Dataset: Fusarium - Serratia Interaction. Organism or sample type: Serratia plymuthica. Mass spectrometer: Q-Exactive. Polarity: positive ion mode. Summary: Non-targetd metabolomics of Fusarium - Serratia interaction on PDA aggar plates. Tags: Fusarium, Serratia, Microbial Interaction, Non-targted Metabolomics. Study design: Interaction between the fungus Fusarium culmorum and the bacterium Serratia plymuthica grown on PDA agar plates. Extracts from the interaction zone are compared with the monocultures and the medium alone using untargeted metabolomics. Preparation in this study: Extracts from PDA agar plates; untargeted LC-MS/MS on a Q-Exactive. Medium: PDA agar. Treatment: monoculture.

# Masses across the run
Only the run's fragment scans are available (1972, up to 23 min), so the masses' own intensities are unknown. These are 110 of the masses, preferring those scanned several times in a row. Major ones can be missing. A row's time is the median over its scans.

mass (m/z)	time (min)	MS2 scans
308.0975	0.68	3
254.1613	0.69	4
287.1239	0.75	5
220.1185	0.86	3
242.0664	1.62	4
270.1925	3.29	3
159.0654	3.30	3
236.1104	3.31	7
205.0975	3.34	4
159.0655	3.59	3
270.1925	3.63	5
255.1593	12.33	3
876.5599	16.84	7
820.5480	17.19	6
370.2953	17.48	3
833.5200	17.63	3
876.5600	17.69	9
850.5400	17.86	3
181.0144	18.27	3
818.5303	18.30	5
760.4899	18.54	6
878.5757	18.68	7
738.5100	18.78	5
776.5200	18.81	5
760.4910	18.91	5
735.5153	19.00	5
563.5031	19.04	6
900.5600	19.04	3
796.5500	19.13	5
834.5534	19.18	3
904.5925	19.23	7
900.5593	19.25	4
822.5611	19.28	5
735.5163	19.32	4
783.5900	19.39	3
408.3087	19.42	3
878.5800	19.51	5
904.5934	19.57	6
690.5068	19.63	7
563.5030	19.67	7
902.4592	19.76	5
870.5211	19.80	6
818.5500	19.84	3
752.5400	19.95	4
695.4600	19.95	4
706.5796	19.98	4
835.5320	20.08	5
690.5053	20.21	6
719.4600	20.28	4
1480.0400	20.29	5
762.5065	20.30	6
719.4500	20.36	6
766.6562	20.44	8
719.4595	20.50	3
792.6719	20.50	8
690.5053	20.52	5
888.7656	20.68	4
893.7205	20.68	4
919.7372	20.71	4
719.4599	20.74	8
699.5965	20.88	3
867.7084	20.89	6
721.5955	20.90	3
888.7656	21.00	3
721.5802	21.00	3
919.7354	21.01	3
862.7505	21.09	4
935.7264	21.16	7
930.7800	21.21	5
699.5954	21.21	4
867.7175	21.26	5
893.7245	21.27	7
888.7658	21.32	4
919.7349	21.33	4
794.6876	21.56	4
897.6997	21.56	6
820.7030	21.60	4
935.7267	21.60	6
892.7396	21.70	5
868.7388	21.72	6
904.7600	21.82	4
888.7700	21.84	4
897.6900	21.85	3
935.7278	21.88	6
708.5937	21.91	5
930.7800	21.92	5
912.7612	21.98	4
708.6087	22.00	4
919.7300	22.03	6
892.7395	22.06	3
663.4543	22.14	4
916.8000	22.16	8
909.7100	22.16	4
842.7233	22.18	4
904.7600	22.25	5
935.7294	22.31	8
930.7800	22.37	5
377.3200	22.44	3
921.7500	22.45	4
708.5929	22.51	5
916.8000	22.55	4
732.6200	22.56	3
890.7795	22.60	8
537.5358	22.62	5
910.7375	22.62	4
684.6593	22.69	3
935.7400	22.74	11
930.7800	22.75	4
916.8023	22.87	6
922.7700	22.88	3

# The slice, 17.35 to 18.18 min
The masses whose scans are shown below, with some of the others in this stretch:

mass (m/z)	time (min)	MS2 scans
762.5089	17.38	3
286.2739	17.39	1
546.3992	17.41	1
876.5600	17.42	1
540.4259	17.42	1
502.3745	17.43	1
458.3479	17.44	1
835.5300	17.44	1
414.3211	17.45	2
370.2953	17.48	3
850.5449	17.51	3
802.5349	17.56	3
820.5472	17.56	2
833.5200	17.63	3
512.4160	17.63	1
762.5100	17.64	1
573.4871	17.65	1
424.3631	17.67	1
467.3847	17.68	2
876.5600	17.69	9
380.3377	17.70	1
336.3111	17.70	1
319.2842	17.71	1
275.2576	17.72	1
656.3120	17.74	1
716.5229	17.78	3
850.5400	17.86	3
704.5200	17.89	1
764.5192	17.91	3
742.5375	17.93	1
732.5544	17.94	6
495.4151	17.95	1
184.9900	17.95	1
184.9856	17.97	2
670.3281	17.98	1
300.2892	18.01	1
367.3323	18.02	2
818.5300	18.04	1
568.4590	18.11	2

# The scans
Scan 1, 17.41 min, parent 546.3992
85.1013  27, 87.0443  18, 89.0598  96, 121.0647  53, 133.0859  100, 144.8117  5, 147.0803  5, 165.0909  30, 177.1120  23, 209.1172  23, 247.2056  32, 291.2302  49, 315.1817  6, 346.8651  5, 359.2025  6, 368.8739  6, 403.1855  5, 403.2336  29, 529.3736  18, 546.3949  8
[M+NH4]+ of C29H52O8; a weak lead is CCCCCCCCCc1ccc(OCCOCCOCCOCCOCCOCCOCCO)cc1 or something close to it.
Chance of each structure for C29H52O8 [M+NH4]+:
- CCCCCCCCCc1ccc(OCCOCCOCCOCCOCCOCCOCCO)cc1 (22%)
- CCCCCCC(C)(C)c1ccc(OCCOCCOCCOCCOCCOCCOCCO)cc1 (18%)
- something else (60%)
Assigned peaks:
- 546.3949: precursor
- 529.3736: C29H53O8+ (loss of NH3)
- 403.2336: C20H35O8+ (loss of C9H21N)
- 315.1817: C16H27O6+
- 247.2056: C17H27O+
- 209.1172: C12H17O3+
- 165.0909: C10H13O2+
- 147.0803: C10H11O+
- 121.0647: C8H9O+
- 87.0443: C4H7O2+
- 85.1013: C6H13+

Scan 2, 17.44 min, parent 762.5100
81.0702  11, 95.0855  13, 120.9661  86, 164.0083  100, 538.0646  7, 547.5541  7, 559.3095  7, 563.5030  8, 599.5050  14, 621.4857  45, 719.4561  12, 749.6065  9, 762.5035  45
Likely formula C41H74NO8P ([M+Na]+, ion C41H74NNaO8P+). Likely class: Glycerophospholipids.
Assigned peaks:
- 762.5035: precursor
- 621.4857: C39H66NaO4+ (loss of C2H8NO4P)
- 599.5050: C39H67O4+ (loss of C2H7NNaO4P)
- 164.0083: C2H8NNaO4P+
- 95.0855: C7H11+
- 81.0702: C6H9+

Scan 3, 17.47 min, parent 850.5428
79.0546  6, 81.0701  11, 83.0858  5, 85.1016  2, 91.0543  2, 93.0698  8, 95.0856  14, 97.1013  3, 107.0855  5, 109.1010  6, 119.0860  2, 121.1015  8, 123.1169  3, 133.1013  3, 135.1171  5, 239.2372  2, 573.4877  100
Level 3: PI 34:3 | C43H77O13P | [M+NH4]+.
Assigned peaks:
- 573.4877: C37H65O4+
- 135.1171: C10H15+
- 121.1015: C9H13+
- 109.1010: C8H13+
- 107.0855: C8H11+
- 95.0856: C7H11+
- 93.0698: C7H9+
- 83.0858: C6H11+
- 81.0701: C6H9+
- 79.0546: C6H7+

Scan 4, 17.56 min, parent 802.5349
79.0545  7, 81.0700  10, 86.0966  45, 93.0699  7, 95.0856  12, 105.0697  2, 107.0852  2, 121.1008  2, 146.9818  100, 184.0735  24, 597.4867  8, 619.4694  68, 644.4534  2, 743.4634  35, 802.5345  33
[M+Na]+ of PC 36:5, C44H78NO8P.
Assigned peaks:
- 802.5345: precursor
- 743.4634: C41H69NaO8P+ (loss of C3H9N)
- 146.9818: C2H5NaO4P+
- 95.0856: C7H11+
- 93.0699: C7H9+
- 86.0966: C5H12N+
- 81.0700: C6H9+
- 79.0545: C6H7+

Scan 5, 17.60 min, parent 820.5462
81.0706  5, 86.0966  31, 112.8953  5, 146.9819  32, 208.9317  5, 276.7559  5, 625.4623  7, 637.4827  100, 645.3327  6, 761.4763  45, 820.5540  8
Likely formula C44H80NO9P ([M+Na]+, ion C44H80NNaO9P+).
Assigned peaks:
- 820.5540: precursor
- 761.4763: C41H71NaO9P+ (loss of C3H9N)
- 146.9819: C2H5NaO4P+
- 86.0966: C5H12N+
- 81.0706: C6H9+

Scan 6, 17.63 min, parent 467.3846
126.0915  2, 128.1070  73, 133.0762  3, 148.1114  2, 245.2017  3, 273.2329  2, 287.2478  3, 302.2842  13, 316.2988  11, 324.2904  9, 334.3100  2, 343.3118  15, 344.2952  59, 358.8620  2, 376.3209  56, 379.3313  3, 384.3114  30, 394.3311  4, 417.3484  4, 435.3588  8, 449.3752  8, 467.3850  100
The ion is C27H51N2O4+.
Assigned peaks:
- 467.3850: precursor
- 449.3752: C27H49N2O3+ (loss of H2O)
- 435.3588: C26H47N2O3+ (loss of CH4O)
- 417.3484: C26H45N2O2+
- 394.3311: C24H44NO3+ (loss of C3H7NO)
- 384.3114: C22H42NO4+ (loss of C5H9N)
- 379.3313: C23H43N2O2+ (loss of C4H8O2)
- 376.3209: C24H42NO2+ (loss of C3H9NO2)
- 324.2904: C20H38NO2+ (loss of C7H13NO2)
- 316.2988: C22H38N+ (loss of C5H13NO4)
- 302.2842: C21H36N+ (loss of C6H15NO4)
- 133.0762: C8H9N2+
- 128.1070: C7H14NO+

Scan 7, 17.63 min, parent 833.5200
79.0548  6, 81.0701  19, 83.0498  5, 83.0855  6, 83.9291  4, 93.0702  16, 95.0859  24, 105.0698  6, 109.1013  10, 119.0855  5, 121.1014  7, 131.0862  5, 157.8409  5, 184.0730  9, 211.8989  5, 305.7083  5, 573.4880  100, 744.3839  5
Tentatively the lipid PI 34:3 (C43H77O13P, [M+H]+).
Assigned peaks:
- 573.4880: C37H65O4+
- 131.0862: C10H11+
- 121.1014: C9H13+
- 119.0855: C9H11+
- 109.1013: C8H13+
- 105.0698: C8H9+
- 95.0859: C7H11+
- 93.0702: C7H9+
- 83.0855: C6H11+
- 83.0498: C5H7O+
- 81.0701: C6H9+
- 79.0548: C6H7+

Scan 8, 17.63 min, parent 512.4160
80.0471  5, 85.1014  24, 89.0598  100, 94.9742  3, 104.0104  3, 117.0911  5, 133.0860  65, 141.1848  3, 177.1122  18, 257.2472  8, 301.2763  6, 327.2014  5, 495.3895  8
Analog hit: Polidocanol | CCCCCCCCCCCCOCCOCCOCCOCCOCCOCCOCCOCCOCCO | [M+NH4]+ | delta -88.0524 | -C4H8O2. That gives C26H54O8 ([M+NH4]+). The formula is firmer than the structure.
Assigned peaks:
- 495.3895: C26H55O8+ (loss of NH3)
- 327.2014: C14H31O8+ (loss of C12H27N)
- 257.2472: C16H33O2+
- 177.1122: C8H17O4+
- 133.0860: C6H13O3+
- 117.0911: C6H13O2+
- 89.0598: C4H9O2+
- 85.1014: C6H13+

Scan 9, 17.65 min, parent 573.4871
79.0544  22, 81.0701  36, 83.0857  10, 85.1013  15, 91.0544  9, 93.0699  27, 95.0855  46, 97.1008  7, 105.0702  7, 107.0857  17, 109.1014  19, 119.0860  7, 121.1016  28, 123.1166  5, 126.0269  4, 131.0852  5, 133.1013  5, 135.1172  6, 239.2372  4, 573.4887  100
Formula only (level 4): ion C37H65O4+; adduct uncertain.
Assigned peaks:
- 573.4887: precursor
- 239.2372: C16H31O+
- 135.1172: C10H15+
- 133.1013: C10H13+
- 131.0852: C10H11+
- 123.1166: C9H15+
- 121.1016: C9H13+
- 119.0860: C9H11+
- 109.1014: C8H13+
- 107.0857: C8H11+
- 105.0702: C8H9+
- 97.1008: C7H13+
- 95.0855: C7H11+
- 93.0699: C7H9+
- 91.0544: C7H7+
- 85.1013: C6H13+
- 83.0857: C6H11+
- 81.0701: C6H9+
- 79.0544: C6H7+

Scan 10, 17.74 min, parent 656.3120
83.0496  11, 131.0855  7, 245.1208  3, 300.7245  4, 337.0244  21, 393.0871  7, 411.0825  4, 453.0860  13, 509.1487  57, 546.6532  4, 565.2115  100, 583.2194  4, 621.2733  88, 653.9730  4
Formula C34H38FN9O4 ([M+H]+), rings plus double bonds: 20. No structure assigned.
Assigned peaks:
- 621.2733: C34H34FN8O3+ (loss of H2O + NH3)
- 565.2115: C32H28FN5O4+•
- 509.1487: C28H20FN5O4+•
- 453.0860: C24H12FN5O4+•
- 131.0855: C10H11+
- 83.0496: C5H7O+

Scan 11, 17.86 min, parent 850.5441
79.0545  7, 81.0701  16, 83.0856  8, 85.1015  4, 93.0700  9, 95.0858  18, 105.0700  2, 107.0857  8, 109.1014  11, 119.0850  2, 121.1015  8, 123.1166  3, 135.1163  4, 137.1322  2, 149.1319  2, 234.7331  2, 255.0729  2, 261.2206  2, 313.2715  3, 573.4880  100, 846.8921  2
phosphatidylinositol; PI 34:3; C43H77O13P; [M+NH4]+.
Assigned peaks:
- 573.4880: C37H65O4+
- 121.1015: C9H13+
- 109.1014: C8H13+
- 107.0857: C8H11+
- 95.0858: C7H11+
- 93.0700: C7H9+
- 85.1015: C6H13+
- 83.0856: C6H11+
- 81.0701: C6H9+
- 79.0545: C6H7+

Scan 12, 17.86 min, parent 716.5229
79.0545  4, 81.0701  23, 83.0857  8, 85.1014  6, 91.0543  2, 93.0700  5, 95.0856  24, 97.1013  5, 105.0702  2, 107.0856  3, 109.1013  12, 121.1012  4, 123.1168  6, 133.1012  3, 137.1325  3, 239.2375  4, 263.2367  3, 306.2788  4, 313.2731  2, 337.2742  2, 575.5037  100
[M+H]+ of PE 34:2, C39H74NO8P (rule-based lipid annotation). Only the total of carbons and double bonds is known.
Assigned peaks:
- 575.5037: C37H67O4+ (loss of C2H8NO4P)
- 306.2788: C20H36NO+
- 123.1168: C9H15+
- 109.1013: C8H13+
- 97.1013: C7H13+
- 95.0856: C7H11+
- 93.0700: C7H9+
- 85.1014: C6H13+
- 83.0857: C6H11+
- 81.0701: C6H9+
- 79.0545: C6H7+

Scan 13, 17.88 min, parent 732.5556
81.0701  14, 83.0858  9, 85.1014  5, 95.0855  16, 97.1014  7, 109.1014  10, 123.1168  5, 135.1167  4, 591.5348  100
[M+H]+ of PE 35:1, C40H78NO8P (rule-based lipid annotation).
Assigned peaks:
- 591.5348: C38H71O4+ (loss of C2H8NO4P)
- 123.1168: C9H15+
- 109.1014: C8H13+
- 97.1014: C7H13+
- 95.0855: C7H11+
- 85.1014: C6H13+
- 83.0858: C6H11+
- 81.0701: C6H9+

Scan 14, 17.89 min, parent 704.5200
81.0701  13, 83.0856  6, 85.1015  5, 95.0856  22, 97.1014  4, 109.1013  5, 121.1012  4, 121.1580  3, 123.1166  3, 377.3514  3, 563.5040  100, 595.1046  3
PE 33:1, C38H74NO8P, [M+H]+; phosphatidylethanolamine by its class-specific fragments.
Assigned peaks:
- 563.5040: C36H67O4+ (loss of C2H8NO4P)
- 109.1013: C8H13+
- 97.1014: C7H13+
- 95.0856: C7H11+
- 85.1015: C6H13+
- 83.0856: C6H11+
- 81.0701: C6H9+

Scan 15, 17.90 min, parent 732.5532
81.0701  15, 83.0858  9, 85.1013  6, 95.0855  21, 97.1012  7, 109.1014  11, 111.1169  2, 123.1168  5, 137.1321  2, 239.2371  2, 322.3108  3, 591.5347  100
Lipid: PE 35:1 (C40H78NO8P, [M+H]+).
Assigned peaks:
- 591.5347: C38H71O4+ (loss of C2H8NO4P)
- 123.1168: C9H15+
- 109.1014: C8H13+
- 97.1012: C7H13+
- 95.0855: C7H11+
- 85.1013: C6H13+
- 83.0858: C6H11+
- 81.0701: C6H9+

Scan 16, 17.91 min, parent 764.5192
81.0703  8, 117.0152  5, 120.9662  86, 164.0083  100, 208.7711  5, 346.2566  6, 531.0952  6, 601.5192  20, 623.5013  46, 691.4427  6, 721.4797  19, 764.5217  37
Likely formula C41H76NO8P ([M+Na]+, ion C41H76NNaO8P+). Likely class: Glycerophospholipids.
Assigned peaks:
- 764.5217: precursor
- 721.4797: C39H71NaO8P+ (loss of C2H5N)
- 623.5013: C39H68NaO4+ (loss of C2H8NO4P)
- 164.0083: C2H8NNaO4P+
- 117.0152: C2H6NaO4+
- 81.0703: C6H9+

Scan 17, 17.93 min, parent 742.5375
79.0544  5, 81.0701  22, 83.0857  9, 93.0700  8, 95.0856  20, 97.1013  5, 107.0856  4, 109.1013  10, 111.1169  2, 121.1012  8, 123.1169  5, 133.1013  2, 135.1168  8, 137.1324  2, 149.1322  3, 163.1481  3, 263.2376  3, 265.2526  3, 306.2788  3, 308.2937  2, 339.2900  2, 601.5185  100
[M+H]+ of PE 36:3, C41H76NO8P (rule-based lipid annotation).
Assigned peaks:
- 601.5185: C39H69O4+ (loss of C2H8NO4P)
- 135.1168: C10H15+
- 123.1169: C9H15+
- 121.1012: C9H13+
- 109.1013: C8H13+
- 107.0856: C8H11+
- 97.1013: C7H13+
- 95.0856: C7H11+
- 93.0700: C7H9+
- 83.0857: C6H11+
- 81.0701: C6H9+
- 79.0544: C6H7+

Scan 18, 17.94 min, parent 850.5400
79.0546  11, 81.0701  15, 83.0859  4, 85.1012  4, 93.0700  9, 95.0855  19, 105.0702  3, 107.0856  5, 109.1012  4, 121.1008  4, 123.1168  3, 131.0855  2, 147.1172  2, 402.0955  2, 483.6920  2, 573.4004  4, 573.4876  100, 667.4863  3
Level 3: PI 34:3 | C43H77O13P | [M+NH4]+. Only the total of carbons and double bonds is known.
Assigned peaks:
- 573.4876: C37H65O4+
- 573.4004: C31H57O9+
- 109.1012: C8H13+
- 107.0856: C8H11+
- 95.0855: C7H11+
- 93.0700: C7H9+
- 85.1012: C6H13+
- 83.0859: C6H11+
- 81.0701: C6H9+
- 79.0546: C6H7+

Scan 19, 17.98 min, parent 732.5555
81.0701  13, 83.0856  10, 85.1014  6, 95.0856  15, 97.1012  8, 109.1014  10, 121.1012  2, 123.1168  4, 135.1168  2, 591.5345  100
PE 35:1, C40H78NO8P, [M+H]+; phosphatidylethanolamine by its class-specific fragments.
Assigned peaks:
- 591.5345: C38H71O4+ (loss of C2H8NO4P)
- 109.1014: C8H13+
- 97.1012: C7H13+
- 95.0856: C7H11+
- 85.1014: C6H13+
- 83.0856: C6H11+
- 81.0701: C6H9+

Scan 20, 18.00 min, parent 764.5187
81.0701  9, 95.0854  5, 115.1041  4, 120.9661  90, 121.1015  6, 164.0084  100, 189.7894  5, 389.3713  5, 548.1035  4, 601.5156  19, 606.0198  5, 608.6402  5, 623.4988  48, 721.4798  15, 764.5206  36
Likely formula C41H76NO8P ([M+Na]+, ion C41H76NNaO8P+). Likely class: Glycerophospholipids.
Assigned peaks:
- 764.5206: precursor
- 721.4798: C39H71NaO8P+ (loss of C2H5N)
- 623.4988: C39H68NaO4+ (loss of C2H8NO4P)
- 601.5156: C37H70NaO4+ (loss of C4H6NO4P)
- 164.0084: C2H8NNaO4P+
- 121.1015: C9H13+
- 95.0854: C7H11+
- 81.0701: C6H9+

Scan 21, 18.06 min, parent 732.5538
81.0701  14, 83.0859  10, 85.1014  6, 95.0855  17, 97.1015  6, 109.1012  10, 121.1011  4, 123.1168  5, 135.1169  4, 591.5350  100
Lipid: PE 35:1 (C40H78NO8P, [M+H]+).
Assigned peaks:
- 591.5350: C38H71O4+ (loss of C2H8NO4P)
- 123.1168: C9H15+
- 109.1012: C8H13+
- 97.1015: C7H13+
- 95.0855: C7H11+
- 85.1014: C6H13+
- 83.0859: C6H11+
- 81.0701: C6H9+

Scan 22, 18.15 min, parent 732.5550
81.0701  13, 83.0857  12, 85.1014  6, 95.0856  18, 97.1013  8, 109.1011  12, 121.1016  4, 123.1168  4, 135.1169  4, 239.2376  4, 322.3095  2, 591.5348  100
Lipid: PE 35:1 (C40H78NO8P, [M+H]+).
Assigned peaks:
- 591.5348: C38H71O4+ (loss of C2H8NO4P)
- 121.1016: C9H13+
- 109.1011: C8H13+
- 97.1013: C7H13+
- 95.0856: C7H11+
- 85.1014: C6H13+
- 83.0857: C6H11+
- 81.0701: C6H9+

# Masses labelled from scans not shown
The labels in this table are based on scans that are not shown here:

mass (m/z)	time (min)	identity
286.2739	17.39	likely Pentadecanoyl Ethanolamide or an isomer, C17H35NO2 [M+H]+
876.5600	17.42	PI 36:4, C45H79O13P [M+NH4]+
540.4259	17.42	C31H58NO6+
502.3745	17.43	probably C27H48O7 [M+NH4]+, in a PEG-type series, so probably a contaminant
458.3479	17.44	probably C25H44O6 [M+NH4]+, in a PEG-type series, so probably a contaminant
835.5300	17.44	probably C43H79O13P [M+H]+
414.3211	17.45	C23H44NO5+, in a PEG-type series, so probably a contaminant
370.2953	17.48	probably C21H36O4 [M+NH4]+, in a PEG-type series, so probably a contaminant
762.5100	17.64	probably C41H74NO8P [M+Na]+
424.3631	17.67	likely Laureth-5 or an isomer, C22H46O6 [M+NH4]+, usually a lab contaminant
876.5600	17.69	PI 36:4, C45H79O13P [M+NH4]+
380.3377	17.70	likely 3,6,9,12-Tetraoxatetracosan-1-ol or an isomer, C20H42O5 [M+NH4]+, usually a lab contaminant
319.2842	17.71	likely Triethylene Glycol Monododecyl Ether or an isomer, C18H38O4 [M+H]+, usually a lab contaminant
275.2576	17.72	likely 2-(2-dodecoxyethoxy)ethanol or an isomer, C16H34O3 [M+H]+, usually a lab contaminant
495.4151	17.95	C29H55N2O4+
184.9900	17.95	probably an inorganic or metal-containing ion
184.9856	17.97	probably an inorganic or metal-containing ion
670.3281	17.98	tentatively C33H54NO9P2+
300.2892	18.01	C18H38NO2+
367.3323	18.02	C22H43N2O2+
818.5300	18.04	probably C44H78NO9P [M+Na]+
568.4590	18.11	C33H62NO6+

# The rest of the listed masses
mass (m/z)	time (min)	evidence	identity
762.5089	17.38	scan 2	probably C41H74NO8P [M+Na]+
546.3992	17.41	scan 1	tentatively CCCCCCCCCc1ccc(OCCOCCOCCOCCOCCOCCOCCO)cc1 or an isomer, C29H52O8 [M+NH4]+, usually a lab contaminant
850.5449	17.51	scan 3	PI 34:3, C43H77O13P [M+NH4]+
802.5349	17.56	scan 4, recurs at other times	PC 36:5, C44H78NO8P [M+Na]+ (perhaps background, or a peak's tail)
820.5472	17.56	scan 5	probably C44H80NO9P [M+Na]+
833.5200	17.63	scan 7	tentatively PI 34:3, C43H77O13P [M+H]+
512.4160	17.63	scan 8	probably C26H54O8 [M+NH4]+
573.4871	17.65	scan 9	C37H65O4+
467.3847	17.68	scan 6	C27H51N2O4+
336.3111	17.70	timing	probably [M+NH4]+ of the molecule that gives 319.2842 (likely Triethylene Glycol Monododecyl Ether or an isomer), usually a lab contaminant
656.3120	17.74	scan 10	probably C34H38FN9O4 [M+H]+
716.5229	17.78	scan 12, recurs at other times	PE 34:2, C39H74NO8P [M+H]+ (perhaps background, or a peak's tail)
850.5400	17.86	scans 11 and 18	PI 34:3, C43H77O13P [M+NH4]+
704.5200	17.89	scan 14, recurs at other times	PE 33:1, C38H74NO8P [M+H]+ (perhaps background, or a peak's tail)
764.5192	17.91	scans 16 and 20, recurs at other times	probably C41H76NO8P [M+Na]+ (perhaps background, or a peak's tail)
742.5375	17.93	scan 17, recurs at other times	PE 36:3, C41H76NO8P [M+H]+ (perhaps background, or a peak's tail)
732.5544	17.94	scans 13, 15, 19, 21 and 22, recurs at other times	PE 35:1, C40H78NO8P [M+H]+ (perhaps background, or a peak's tail)

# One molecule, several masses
- At 17.71 min, 2 masses probably come from one molecule, likely Triethylene Glycol Monododecyl Ether or an isomer (C18H38O4), usually a lab contaminant: 319.2842 [M+H]+ and 336.3111 [M+NH4]+.